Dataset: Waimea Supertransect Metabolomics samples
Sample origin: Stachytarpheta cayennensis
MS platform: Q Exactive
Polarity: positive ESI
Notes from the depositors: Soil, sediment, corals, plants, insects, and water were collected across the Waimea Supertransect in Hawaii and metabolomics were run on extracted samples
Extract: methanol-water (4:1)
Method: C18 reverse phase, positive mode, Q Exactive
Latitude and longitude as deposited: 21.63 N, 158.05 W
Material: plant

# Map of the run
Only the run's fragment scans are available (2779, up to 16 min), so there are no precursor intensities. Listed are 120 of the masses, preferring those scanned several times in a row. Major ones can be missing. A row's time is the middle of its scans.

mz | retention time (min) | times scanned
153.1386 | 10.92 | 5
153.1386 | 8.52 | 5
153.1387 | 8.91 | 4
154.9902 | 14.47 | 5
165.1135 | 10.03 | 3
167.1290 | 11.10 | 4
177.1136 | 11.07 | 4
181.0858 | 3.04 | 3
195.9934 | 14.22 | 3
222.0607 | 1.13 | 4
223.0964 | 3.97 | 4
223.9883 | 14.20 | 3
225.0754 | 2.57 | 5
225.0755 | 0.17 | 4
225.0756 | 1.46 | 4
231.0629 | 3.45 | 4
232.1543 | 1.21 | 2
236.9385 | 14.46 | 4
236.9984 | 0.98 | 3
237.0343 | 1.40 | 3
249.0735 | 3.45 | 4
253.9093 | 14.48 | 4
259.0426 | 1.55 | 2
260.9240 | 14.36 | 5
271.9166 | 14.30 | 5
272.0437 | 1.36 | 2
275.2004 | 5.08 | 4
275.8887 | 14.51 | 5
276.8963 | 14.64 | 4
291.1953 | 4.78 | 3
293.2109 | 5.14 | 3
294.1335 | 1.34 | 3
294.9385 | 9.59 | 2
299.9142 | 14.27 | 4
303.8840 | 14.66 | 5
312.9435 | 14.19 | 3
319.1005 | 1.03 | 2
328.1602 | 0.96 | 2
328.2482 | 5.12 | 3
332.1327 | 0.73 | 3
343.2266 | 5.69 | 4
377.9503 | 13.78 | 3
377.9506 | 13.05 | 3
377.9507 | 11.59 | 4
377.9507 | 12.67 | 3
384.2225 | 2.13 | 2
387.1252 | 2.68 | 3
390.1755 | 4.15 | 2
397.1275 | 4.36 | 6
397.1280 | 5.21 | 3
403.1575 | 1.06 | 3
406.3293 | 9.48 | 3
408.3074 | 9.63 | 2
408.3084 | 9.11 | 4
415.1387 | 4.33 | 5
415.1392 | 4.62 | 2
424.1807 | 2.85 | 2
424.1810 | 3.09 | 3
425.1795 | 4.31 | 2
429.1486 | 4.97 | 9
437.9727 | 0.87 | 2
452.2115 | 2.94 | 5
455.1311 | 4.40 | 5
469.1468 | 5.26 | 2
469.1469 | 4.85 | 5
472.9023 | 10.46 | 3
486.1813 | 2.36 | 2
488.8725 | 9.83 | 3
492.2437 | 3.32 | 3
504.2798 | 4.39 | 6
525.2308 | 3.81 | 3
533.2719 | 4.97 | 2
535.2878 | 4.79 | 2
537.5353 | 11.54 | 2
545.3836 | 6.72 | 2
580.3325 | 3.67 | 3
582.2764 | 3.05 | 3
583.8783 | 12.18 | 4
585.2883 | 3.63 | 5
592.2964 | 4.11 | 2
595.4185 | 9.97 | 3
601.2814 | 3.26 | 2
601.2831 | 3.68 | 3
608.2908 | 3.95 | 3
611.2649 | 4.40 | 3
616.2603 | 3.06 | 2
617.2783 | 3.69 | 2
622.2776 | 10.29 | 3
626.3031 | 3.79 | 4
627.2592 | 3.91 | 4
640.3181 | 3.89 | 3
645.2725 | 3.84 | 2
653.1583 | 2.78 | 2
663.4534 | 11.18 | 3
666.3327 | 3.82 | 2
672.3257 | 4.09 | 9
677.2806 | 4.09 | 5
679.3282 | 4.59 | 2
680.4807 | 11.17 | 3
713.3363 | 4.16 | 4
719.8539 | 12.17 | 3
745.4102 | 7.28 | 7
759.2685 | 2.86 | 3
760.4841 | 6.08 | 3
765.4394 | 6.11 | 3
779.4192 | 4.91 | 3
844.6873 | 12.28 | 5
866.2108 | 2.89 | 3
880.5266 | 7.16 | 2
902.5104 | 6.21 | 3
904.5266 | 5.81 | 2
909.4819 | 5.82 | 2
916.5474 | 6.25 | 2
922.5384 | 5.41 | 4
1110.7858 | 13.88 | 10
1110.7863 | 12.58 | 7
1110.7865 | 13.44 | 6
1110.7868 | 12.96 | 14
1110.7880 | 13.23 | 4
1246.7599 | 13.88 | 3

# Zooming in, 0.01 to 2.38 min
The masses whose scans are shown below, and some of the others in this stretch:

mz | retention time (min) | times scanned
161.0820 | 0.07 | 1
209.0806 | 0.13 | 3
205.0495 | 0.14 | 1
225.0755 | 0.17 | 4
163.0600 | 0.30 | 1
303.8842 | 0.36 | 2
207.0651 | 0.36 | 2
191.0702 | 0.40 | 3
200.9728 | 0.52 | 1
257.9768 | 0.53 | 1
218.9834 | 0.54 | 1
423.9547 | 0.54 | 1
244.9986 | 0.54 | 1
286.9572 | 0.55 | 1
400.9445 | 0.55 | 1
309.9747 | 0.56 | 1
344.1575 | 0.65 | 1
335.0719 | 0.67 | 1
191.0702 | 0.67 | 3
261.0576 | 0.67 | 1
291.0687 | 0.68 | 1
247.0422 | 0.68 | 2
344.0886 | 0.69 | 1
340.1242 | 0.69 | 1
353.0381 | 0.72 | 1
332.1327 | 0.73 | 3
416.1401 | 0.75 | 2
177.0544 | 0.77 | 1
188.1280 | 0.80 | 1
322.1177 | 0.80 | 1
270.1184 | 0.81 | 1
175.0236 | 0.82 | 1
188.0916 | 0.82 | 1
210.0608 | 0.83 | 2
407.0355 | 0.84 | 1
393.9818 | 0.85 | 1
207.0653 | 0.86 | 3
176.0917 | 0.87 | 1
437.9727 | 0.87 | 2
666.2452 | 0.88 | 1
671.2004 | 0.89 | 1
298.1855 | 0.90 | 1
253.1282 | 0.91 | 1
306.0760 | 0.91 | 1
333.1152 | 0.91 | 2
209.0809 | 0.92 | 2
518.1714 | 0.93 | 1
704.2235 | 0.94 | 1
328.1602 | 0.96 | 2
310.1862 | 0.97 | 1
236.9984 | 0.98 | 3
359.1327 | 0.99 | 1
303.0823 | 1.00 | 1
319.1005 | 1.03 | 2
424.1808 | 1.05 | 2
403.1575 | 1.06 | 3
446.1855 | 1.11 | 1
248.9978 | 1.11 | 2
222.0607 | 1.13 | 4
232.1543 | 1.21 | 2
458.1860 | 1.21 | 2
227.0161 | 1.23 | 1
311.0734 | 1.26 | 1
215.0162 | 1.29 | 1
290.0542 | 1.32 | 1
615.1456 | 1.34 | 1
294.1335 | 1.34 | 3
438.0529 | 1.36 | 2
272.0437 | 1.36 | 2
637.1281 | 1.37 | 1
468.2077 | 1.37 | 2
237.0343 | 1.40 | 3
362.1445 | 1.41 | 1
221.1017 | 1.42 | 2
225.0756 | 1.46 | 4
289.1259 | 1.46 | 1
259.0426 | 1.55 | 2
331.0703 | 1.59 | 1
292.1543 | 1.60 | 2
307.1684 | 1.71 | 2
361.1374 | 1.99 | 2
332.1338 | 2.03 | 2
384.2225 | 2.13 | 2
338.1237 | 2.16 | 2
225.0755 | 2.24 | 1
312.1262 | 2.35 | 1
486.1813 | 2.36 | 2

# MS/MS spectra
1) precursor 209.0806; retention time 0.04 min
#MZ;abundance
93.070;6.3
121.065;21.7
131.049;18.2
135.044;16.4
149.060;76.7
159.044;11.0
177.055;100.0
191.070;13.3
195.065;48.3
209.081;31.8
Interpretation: Composition C11H13O4+; not identified further. (p = 1.00).
Peak formulas, by exact mass: 93.070 = C7H9+ | 121.065 = C8H9O+ | 131.049 = C9H7O+ | 135.044 = C8H7O2+ | 149.060 = C9H9O2+ | 159.044 = C10H7O2+ | 177.055 = C10H9O3+ | 191.070 = C11H11O3+ | 195.065 = C10H11O4+ | 209.081 = precursor

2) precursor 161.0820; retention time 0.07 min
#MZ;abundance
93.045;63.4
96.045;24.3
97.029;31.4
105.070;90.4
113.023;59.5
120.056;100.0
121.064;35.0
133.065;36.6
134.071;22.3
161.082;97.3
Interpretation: Composition C8H9N4+; not identified further. (p = 1.00).
Peak formulas, by exact mass: 93.045 = C5H5N2+ | 120.056 = C6H6N3+ | 121.064 = C6H7N3+• | 134.071 = C7H8N3+ | 161.082 = precursor

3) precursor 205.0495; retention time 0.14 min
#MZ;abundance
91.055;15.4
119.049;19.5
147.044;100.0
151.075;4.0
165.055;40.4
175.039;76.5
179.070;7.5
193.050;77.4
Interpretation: Composition C11H9O4+; not identified further. (p = 0.98).
Peak formulas, by exact mass: 91.055 = C7H7+ | 119.049 = C8H7O+ | 147.044 = C9H7O2+ | 175.039 = C10H7O3+

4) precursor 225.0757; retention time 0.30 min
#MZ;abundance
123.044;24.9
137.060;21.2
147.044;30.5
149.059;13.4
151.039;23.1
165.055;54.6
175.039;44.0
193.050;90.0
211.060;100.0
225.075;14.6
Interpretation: Composition C11H13O5+; not identified further. (p = 1.00).
Peak formulas, by exact mass: 123.044 = C7H7O2+ | 137.060 = C8H9O2+ | 147.044 = C9H7O2+ | 149.059 = C9H9O2+ | 151.039 = C8H7O3+ | 165.055 = C9H9O3+ | 175.039 = C10H7O3+ | 193.050 = C10H9O4+ | 211.060 = C10H11O5+ | 225.075 = precursor

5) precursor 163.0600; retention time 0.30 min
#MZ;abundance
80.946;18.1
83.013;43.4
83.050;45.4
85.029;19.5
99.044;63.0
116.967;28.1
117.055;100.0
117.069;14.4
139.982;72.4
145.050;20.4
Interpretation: Composition C6H11O5+; not identified further. (p = 1.00).
Peak formulas, by exact mass: 83.013 = C4H3O2+ | 83.050 = C5H7O+ | 85.029 = C4H5O2+ | 99.044 = C5H7O2+ | 117.055 = C5H9O3+ | 145.050 = C6H9O4+

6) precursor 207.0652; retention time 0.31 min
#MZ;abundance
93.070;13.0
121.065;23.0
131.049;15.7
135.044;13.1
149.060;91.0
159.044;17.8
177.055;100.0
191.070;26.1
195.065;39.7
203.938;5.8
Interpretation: Composition C11H11O4+; not identified further. (p = 0.99).
Peak formulas, by exact mass: 93.070 = C7H9+ | 121.065 = C8H9O+ | 131.049 = C9H7O+ | 135.044 = C8H7O2+ | 149.060 = C9H9O2+ | 159.044 = C10H7O2+ | 177.055 = C10H9O3+

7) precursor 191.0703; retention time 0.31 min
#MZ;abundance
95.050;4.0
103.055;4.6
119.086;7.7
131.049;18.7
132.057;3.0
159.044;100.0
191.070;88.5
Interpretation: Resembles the [M+H-H2O]+ spectrum of Sinapyl alcohol (COc1cc(C=CCO)cc(OC)c1O, m/z 193.0859); the precursor differs by -H2. Ion formula C11H11O3+. Treat the relationship as a lead only.
Peak formulas, by exact mass: 95.050 = C6H7O+ | 103.055 = C8H7+ | 119.086 = C9H11+ | 131.049 = C9H7O+ | 159.044 = C10H7O2+ | 191.070 = precursor

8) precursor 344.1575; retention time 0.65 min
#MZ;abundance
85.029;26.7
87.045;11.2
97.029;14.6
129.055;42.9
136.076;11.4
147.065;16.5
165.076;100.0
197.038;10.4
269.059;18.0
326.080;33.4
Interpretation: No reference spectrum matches. No formula scored well. Low-mass fragments fit 136.076 C8H10NO+, 129.055 C6H9O3+, 97.029 C5H5O2+, 87.045 C4H7O2+, 85.029 C4H5O2+.

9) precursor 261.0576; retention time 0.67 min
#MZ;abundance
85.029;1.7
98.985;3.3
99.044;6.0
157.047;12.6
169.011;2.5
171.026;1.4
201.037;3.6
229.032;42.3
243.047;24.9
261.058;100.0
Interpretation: C8H14NaO8+; most likely C8H14O8 as [M+Na]+. No structure assigned. (p = 0.98).
Peak formulas, by exact mass: 99.044 = C5H7O2+ | 157.047 = C5H10NaO4+ | 169.011 = C5H6NaO5+ | 201.037 = C6H10NaO6+ | 229.032 = C7H10NaO7+ | 243.047 = C8H12NaO7+ | 261.058 = precursor

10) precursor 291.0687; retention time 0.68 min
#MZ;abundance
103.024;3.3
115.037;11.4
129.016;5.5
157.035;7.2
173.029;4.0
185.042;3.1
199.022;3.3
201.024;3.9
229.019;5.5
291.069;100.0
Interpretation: C9H16NaO9+; most likely C9H16O9 as [M+Na]+. No structure assigned. (p = 0.97).
Peak formulas, by exact mass: 115.037 = C3H8NaO3+ | 129.016 = C3H6NaO4+ | 185.042 = C6H10NaO5+ | 199.022 = C6H8NaO6+ | 291.069 = precursor

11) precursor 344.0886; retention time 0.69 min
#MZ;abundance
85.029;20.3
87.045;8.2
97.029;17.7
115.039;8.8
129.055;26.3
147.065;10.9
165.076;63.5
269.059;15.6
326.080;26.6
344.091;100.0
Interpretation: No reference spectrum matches. Formula candidates: C14H19NO7P+, score 0.21; C19H15NNaO4+, score 0.16. Low-mass fragments fit 165.076 C6H13O5+, 147.065 C6H11O4+, 129.055 C6H9O3+, 115.039 C5H7O3+, 97.029 C5H5O2+, 87.045 C4H7O2+, 85.029 C4H5O2+.

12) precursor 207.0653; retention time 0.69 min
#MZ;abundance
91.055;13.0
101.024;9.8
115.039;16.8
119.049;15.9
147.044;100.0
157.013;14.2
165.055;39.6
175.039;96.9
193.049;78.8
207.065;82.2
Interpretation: Composition C11H11O4+; not identified further. (p = 1.00).
Peak formulas, by exact mass: 91.055 = C7H7+ | 101.024 = C4H5O3+ | 115.039 = C5H7O3+ | 119.049 = C8H7O+ | 147.044 = C9H7O2+ | 165.055 = C9H9O3+ | 175.039 = C10H7O3+ | 193.049 = C10H9O4+ | 207.065 = precursor

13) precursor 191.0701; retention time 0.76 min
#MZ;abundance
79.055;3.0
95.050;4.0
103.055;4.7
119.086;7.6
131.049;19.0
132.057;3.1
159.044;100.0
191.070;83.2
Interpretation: Composition C11H11O3+; not identified further. (p = 1.00).
Peak formulas, by exact mass: 95.050 = C6H7O+ | 103.055 = C8H7+ | 119.086 = C9H11+ | 131.049 = C9H7O+ | 159.044 = C10H7O2+ | 191.070 = precursor

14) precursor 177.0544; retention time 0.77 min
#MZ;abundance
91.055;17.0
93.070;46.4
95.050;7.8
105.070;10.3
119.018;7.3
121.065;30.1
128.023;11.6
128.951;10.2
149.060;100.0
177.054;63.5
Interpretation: Composition C10H9O3+; not identified further. (p = 1.00).
Peak formulas, by exact mass: 91.055 = C7H7+ | 93.070 = C7H9+ | 95.050 = C6H7O+ | 105.070 = C8H9+ | 121.065 = C8H9O+ | 149.060 = C9H9O2+ | 177.054 = precursor

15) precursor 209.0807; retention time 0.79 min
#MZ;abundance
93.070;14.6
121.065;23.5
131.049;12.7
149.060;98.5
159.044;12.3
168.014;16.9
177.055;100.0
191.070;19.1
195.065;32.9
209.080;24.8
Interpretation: Composition C11H13O4+; not identified further. (p = 1.00).
Peak formulas, by exact mass: 93.070 = C7H9+ | 121.065 = C8H9O+ | 131.049 = C9H7O+ | 149.060 = C9H9O2+ | 159.044 = C10H7O2+ | 177.055 = C10H9O3+ | 191.070 = C11H11O3+ | 195.065 = C10H11O4+ | 209.080 = precursor

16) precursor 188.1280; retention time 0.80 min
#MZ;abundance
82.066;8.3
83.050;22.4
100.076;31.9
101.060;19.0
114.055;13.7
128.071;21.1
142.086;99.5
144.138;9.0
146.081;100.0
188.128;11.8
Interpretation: Composition C9H18NO3+; not identified further. (p = 0.99).
Peak formulas, by exact mass: 82.066 = C5H8N+ | 83.050 = C5H7O+ | 100.076 = C5H10NO+ | 101.060 = C5H9O2+ | 114.055 = C5H8NO2+ | 128.071 = C6H10NO2+ | 142.086 = C7H12NO2+ | 144.138 = C8H18NO+ | 146.081 = C6H12NO3+ | 188.128 = precursor

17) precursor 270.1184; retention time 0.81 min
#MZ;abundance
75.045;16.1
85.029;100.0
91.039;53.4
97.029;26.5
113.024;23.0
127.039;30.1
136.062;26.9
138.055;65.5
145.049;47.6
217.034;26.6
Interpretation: Composition C9H20NO8+; not identified further. (p = 0.95).
Peak formulas, by exact mass: 75.045 = C3H7O2+ | 85.029 = C4H5O2+ | 91.039 = C3H7O3+ | 97.029 = C5H5O2+ | 113.024 = C5H5O3+ | 127.039 = C6H7O3+ | 145.049 = C6H9O4+

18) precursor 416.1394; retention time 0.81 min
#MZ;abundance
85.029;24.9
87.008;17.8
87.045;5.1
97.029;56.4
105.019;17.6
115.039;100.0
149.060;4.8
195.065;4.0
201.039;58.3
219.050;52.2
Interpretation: C14H26NO13+; most likely C14H22O13 as [M+NH4]+. No structure assigned. (p = 0.96).
Peak formulas, by exact mass: 85.029 = C4H5O2+ | 87.008 = C3H3O3+ | 87.045 = C4H7O2+ | 97.029 = C5H5O2+ | 105.019 = C3H5O4+ | 115.039 = C5H7O3+ | 149.060 = C9H9O2+ | 195.065 = C10H11O4+ | 201.039 = C8H9O6+ | 219.050 = C8H11O7+

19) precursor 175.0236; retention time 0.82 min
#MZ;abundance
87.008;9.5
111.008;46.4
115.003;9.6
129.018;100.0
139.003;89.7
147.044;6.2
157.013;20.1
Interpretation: Composition C6H7O6+; not identified further. May be an in-source fragment. (p = 1.00).
Peak formulas, by exact mass: 87.008 = C3H3O3+ | 111.008 = C5H3O3+ | 115.003 = C4H3O4+ | 129.018 = C5H5O4+ | 157.013 = C6H5O5+

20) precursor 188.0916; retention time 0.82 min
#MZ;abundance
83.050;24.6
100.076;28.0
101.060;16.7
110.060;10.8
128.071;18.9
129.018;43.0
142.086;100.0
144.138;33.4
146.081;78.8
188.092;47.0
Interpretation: C8H14NO4+; most likely C8H13NO4 as [M+H]+. No structure assigned. (p = 0.91).
Peak formulas, by exact mass: 83.050 = C5H7O+ | 100.076 = C5H10NO+ | 101.060 = C5H9O2+ | 110.060 = C6H8NO+ | 128.071 = C6H10NO2+ | 129.018 = C5H5O4+ | 142.086 = C7H12NO2+ | 146.081 = C6H12NO3+ | 188.092 = precursor
Structure candidates for C8H13NO4 [M+H]+, most likely first: 5-(acetamidomethyl)oxolane-2-carboxylic acid, CC(=O)NCC1CCC(C(=O)O)O1, p=8% | 6-acetamido-2-oxohexanoic acid, CC(=O)NCCCCC(=O)C(=O)O, p=4% | other, p=88%

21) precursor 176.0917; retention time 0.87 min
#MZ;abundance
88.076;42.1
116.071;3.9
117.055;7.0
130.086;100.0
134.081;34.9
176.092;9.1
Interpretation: Composition C7H14NO4+; not identified further. (p = 1.00).
Peak formulas, by exact mass: 88.076 = C4H10NO+ | 117.055 = C5H9O3+ | 130.086 = C6H12NO2+ | 134.081 = C5H12NO3+ | 176.092 = precursor

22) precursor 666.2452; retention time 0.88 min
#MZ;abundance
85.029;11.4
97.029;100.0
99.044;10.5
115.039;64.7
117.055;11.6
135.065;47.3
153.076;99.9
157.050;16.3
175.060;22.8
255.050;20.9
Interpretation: Composition C24H44NO20+; not identified further. (p = 0.98).
Peak formulas, by exact mass: 85.029 = C4H5O2+ | 97.029 = C5H5O2+ | 99.044 = C5H7O2+ | 115.039 = C5H7O3+ | 117.055 = C5H9O3+ | 135.065 = C5H11O4+ | 153.076 = C5H13O5+ | 157.050 = C7H9O4+ | 175.060 = C7H11O5+ | 255.050 = C11H11O7+

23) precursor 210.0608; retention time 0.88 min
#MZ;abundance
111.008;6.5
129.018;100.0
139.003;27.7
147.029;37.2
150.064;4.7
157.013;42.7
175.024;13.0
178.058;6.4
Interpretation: [M+NH4]+, C6H8O7, O=C(O)CC(O)(CC(=O)O)C(=O)O, Citric acid [level 2].
Peak formulas, by exact mass: 111.008 = C5H3O3+ | 129.018 = C5H5O4+ | 147.029 = C5H7O5+ | 157.013 = C6H5O5+ | 175.024 = C6H7O6+

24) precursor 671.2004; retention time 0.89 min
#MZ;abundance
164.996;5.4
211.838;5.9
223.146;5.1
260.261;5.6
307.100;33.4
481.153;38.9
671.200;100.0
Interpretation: Composition C24H40NaO20+; not identified further. (p = 0.96).
Peak formulas, by exact mass: 307.100 = C10H20NaO9+ | 481.153 = C17H30NaO14+ | 671.200 = precursor

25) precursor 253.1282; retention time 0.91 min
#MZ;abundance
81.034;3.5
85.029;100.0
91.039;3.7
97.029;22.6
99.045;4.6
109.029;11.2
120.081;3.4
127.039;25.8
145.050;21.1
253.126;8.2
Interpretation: C10H21O7+; most likely C10H20O7 as [M+H]+. No structure assigned. (p = 0.95).
Peak formulas, by exact mass: 85.029 = C4H5O2+ | 97.029 = C5H5O2+ | 99.045 = C5H7O2+ | 109.029 = C6H5O2+ | 127.039 = C6H7O3+ | 253.126 = precursor

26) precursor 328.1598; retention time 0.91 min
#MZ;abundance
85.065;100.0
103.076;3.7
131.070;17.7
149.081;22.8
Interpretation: Composition C12H26NO9+; not identified further. (p = 0.99).
Peak formulas, by exact mass: 85.065 = C5H9O+ | 131.070 = C6H11O3+ | 149.081 = C6H13O4+

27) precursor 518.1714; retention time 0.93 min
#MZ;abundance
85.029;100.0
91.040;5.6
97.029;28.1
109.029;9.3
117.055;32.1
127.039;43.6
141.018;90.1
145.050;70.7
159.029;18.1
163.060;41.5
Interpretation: C18H32NO16+; most likely C18H28O16 as [M+NH4]+. No structure assigned. (p = 0.99).
Peak formulas, by exact mass: 85.029 = C4H5O2+ | 91.040 = C3H7O3+ | 97.029 = C5H5O2+ | 109.029 = C6H5O2+ | 117.055 = C5H9O3+ | 127.039 = C6H7O3+ | 141.018 = C6H5O4+ | 145.050 = C6H9O4+ | 159.029 = C6H7O5+ | 163.060 = C6H11O5+

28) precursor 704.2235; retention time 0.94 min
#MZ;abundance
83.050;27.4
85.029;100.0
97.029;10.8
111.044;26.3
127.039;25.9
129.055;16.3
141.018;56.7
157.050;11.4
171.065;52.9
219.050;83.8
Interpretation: C26H42NO21+; most likely C26H38O21 as [M+NH4]+. No structure assigned. (p = 0.97). Likely class: Organooxygen compounds.
Peak formulas, by exact mass: 83.050 = C5H7O+ | 85.029 = C4H5O2+ | 97.029 = C5H5O2+ | 111.044 = C6H7O2+ | 127.039 = C6H7O3+ | 129.055 = C6H9O3+ | 141.018 = C6H5O4+ | 157.050 = C7H9O4+ | 171.065 = C8H11O4+ | 219.050 = C8H11O7+

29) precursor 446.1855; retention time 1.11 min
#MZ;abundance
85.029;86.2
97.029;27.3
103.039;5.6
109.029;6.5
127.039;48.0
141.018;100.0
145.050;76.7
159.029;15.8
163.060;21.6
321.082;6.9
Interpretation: C16H32NO13+; most likely C16H28O13 as [M+NH4]+. No structure assigned. (p = 0.97).
Peak formulas, by exact mass: 85.029 = C4H5O2+ | 97.029 = C5H5O2+ | 103.039 = C4H7O3+ | 109.029 = C6H5O2+ | 127.039 = C6H7O3+ | 141.018 = C6H5O4+ | 145.050 = C6H9O4+ | 159.029 = C6H7O5+ | 163.060 = C6H11O5+

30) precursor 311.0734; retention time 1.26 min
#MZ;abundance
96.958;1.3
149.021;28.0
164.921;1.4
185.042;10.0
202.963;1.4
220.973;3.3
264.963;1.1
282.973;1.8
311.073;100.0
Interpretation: C12H16NaO8+; most likely C12H16O8 as [M+Na]+. No structure assigned. This scan alone may not settle the call. (p = 0.93).
Peak formulas, by exact mass: 149.021 = C6H6NaO3+ | 185.042 = C6H10NaO5+ | 311.073 = precursor
Structure candidates for C12H16O8 [M+Na]+, most likely first: Cc1occc(=O)c1OC1OC(CO)C(O)C(O)C1O, p=9% | Glucosylisomaltol, CC(=O)c1occc1OC1OC(CO)C(O)C(O)C1O, p=6% | other, p=85%

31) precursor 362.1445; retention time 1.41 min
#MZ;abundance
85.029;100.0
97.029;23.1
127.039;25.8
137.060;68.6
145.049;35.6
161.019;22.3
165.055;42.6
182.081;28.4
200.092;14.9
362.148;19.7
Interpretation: Composition C15H24NO9+; not identified further. (p = 1.00).
Peak formulas, by exact mass: 85.029 = C4H5O2+ | 97.029 = C5H5O2+ | 127.039 = C6H7O3+ | 137.060 = C8H9O2+ | 145.049 = C6H9O4+ | 165.055 = C9H9O3+ | 182.081 = C9H12NO3+ | 200.092 = C9H14NO4+ | 362.148 = precursor

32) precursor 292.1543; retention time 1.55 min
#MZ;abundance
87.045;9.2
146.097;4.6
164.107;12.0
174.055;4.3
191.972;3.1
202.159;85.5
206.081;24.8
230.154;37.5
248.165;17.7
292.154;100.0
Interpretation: Composition C16H22NO4+; not identified further. (p = 1.00).
Peak formulas, by exact mass: 87.045 = C4H7O2+ | 146.097 = C10H12N+ | 164.107 = C10H14NO+ | 174.055 = C10H8NO2+ | 202.159 = C14H20N+ | 206.081 = C11H12NO3+ | 230.154 = C15H20NO+ | 248.165 = C15H22NO2+ | 292.154 = precursor

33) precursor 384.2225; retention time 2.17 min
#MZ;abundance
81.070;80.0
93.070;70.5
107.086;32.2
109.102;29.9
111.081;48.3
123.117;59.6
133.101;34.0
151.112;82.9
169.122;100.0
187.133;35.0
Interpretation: C16H34NO9+; most likely C16H30O9 as [M+NH4]+. No structure assigned. (p = 0.99).
Peak formulas, by exact mass: 81.070 = C6H9+ | 93.070 = C7H9+ | 107.086 = C8H11+ | 109.102 = C8H13+ | 111.081 = C7H11O+ | 123.117 = C9H15+ | 133.101 = C10H13+ | 151.112 = C10H15O+ | 169.122 = C10H17O2+ | 187.133 = C10H19O3+

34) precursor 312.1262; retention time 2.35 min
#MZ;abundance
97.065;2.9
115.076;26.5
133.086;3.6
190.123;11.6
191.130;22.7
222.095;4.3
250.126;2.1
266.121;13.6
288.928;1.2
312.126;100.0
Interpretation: Formula only (level 4): C15H21NO4S, [M+H]+.
Peak formulas, by exact mass: 97.065 = C6H9O+ | 115.076 = C6H11O2+ | 190.123 = C12H16NO+ | 191.130 = C12H17NO+• | 222.095 = C12H16NOS+ | 250.126 = C14H20NOS+ | 266.121 = C14H20NO2S+ | 312.126 = precursor

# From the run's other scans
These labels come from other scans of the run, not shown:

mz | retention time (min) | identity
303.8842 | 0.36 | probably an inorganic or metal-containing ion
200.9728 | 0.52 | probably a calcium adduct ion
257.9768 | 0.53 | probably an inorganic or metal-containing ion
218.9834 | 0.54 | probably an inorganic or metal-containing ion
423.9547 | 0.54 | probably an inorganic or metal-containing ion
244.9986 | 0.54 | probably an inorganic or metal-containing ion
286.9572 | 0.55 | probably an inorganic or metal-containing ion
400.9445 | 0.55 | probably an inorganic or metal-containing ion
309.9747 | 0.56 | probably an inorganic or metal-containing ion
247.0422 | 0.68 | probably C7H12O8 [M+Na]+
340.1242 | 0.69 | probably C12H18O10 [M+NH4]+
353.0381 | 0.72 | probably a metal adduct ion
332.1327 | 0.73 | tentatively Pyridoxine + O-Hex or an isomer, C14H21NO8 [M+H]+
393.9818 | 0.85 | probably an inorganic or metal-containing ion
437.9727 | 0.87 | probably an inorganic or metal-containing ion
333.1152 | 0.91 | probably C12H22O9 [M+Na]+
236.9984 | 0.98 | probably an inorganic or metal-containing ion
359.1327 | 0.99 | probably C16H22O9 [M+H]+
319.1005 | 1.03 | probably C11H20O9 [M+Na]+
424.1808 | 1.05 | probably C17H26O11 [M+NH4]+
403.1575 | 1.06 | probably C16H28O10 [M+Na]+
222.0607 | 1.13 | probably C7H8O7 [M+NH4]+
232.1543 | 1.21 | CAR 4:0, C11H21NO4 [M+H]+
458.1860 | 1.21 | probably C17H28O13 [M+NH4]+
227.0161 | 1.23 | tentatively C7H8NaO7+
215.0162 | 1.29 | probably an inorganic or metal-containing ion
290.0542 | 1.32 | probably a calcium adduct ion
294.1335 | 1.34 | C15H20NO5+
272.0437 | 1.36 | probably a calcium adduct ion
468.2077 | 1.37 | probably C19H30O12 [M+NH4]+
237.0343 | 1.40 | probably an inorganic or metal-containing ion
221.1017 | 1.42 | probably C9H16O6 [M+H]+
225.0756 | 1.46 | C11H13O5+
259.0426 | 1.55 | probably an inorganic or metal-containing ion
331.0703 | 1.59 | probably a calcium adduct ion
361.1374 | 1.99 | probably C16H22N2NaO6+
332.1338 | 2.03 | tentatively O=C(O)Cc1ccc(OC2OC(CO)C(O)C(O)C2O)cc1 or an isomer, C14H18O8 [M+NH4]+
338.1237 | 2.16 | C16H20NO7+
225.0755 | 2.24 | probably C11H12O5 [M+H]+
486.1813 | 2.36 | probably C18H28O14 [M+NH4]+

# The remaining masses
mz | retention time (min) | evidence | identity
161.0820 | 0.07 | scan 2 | C8H9N4+
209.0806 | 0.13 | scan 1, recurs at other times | C11H13O4+ (perhaps background, or a peak's tail)
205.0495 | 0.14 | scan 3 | C11H9O4+
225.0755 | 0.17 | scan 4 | C11H13O5+
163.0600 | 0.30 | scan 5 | C6H11O5+
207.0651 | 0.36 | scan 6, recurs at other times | C11H11O4+ (perhaps background, or a peak's tail)
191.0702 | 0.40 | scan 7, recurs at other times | C11H11O3+ (perhaps background, or a peak's tail)
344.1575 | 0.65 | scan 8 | not assigned
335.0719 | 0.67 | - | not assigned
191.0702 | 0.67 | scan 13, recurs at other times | C11H11O3+ (perhaps background, or a peak's tail)
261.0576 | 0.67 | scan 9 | probably C8H14O8 [M+Na]+
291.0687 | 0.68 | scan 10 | probably C9H16O9 [M+Na]+
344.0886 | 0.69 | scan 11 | not assigned
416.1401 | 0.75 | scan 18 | probably C14H22O13 [M+NH4]+
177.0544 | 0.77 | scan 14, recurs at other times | C10H9O3+ (perhaps background, or a peak's tail)
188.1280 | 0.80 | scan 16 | C9H18NO3+
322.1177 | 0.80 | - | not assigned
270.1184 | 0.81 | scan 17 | C9H20NO8+
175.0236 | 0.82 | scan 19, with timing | probably [M+H-H2O]+ of the molecule that gives 210.0608 (putatively Citric acid)
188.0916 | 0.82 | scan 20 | probably C8H13NO4 [M+H]+
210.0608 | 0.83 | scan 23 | putatively Citric acid, C6H8O7 [M+NH4]+
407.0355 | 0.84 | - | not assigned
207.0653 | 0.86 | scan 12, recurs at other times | C11H11O4+ (perhaps background, or a peak's tail)
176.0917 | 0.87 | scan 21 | C7H14NO4+
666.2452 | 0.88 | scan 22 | C24H44NO20+
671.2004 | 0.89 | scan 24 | C24H40NaO20+
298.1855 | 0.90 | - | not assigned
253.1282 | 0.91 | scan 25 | probably C10H20O7 [M+H]+
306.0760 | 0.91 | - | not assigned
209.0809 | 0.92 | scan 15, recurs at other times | C11H13O4+ (perhaps background, or a peak's tail)
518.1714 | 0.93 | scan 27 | probably C18H28O16 [M+NH4]+
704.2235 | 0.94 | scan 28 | probably C26H38O21 [M+NH4]+
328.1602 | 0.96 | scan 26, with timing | probably [M+NH4]+ of the molecule that gives 333.1152 (C12H22O9)
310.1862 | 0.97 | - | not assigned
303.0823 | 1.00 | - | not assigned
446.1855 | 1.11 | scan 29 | probably C16H28O13 [M+NH4]+
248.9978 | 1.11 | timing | probably [M+2Na-H]+ of the molecule that gives 222.0607 (C7H8O7)
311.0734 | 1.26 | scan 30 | probably C12H16O8 [M+Na]+
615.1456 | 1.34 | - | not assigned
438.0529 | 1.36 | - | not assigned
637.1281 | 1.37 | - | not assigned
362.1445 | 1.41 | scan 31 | C15H24NO9+
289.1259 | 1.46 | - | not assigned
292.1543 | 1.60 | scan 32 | C16H22NO4+
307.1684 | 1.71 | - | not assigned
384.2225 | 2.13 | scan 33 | probably C16H30O9 [M+NH4]+
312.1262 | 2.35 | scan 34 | probably C15H21NO4S [M+H]+

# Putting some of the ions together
- At 0.83 min, 2 masses probably come from one molecule, putatively Citric acid (C6H8O7): 210.0608 [M+NH4]+ and 175.0236 [M+H-H2O]+.
- At 0.91 min, 2 masses probably come from one molecule, C12H22O9: 333.1152 [M+Na]+ and 328.1602 [M+NH4]+.
- At 1.13 min, 2 masses probably come from one molecule, C7H8O7: 222.0607 [M+NH4]+ and 248.9978 [M+2Na-H]+.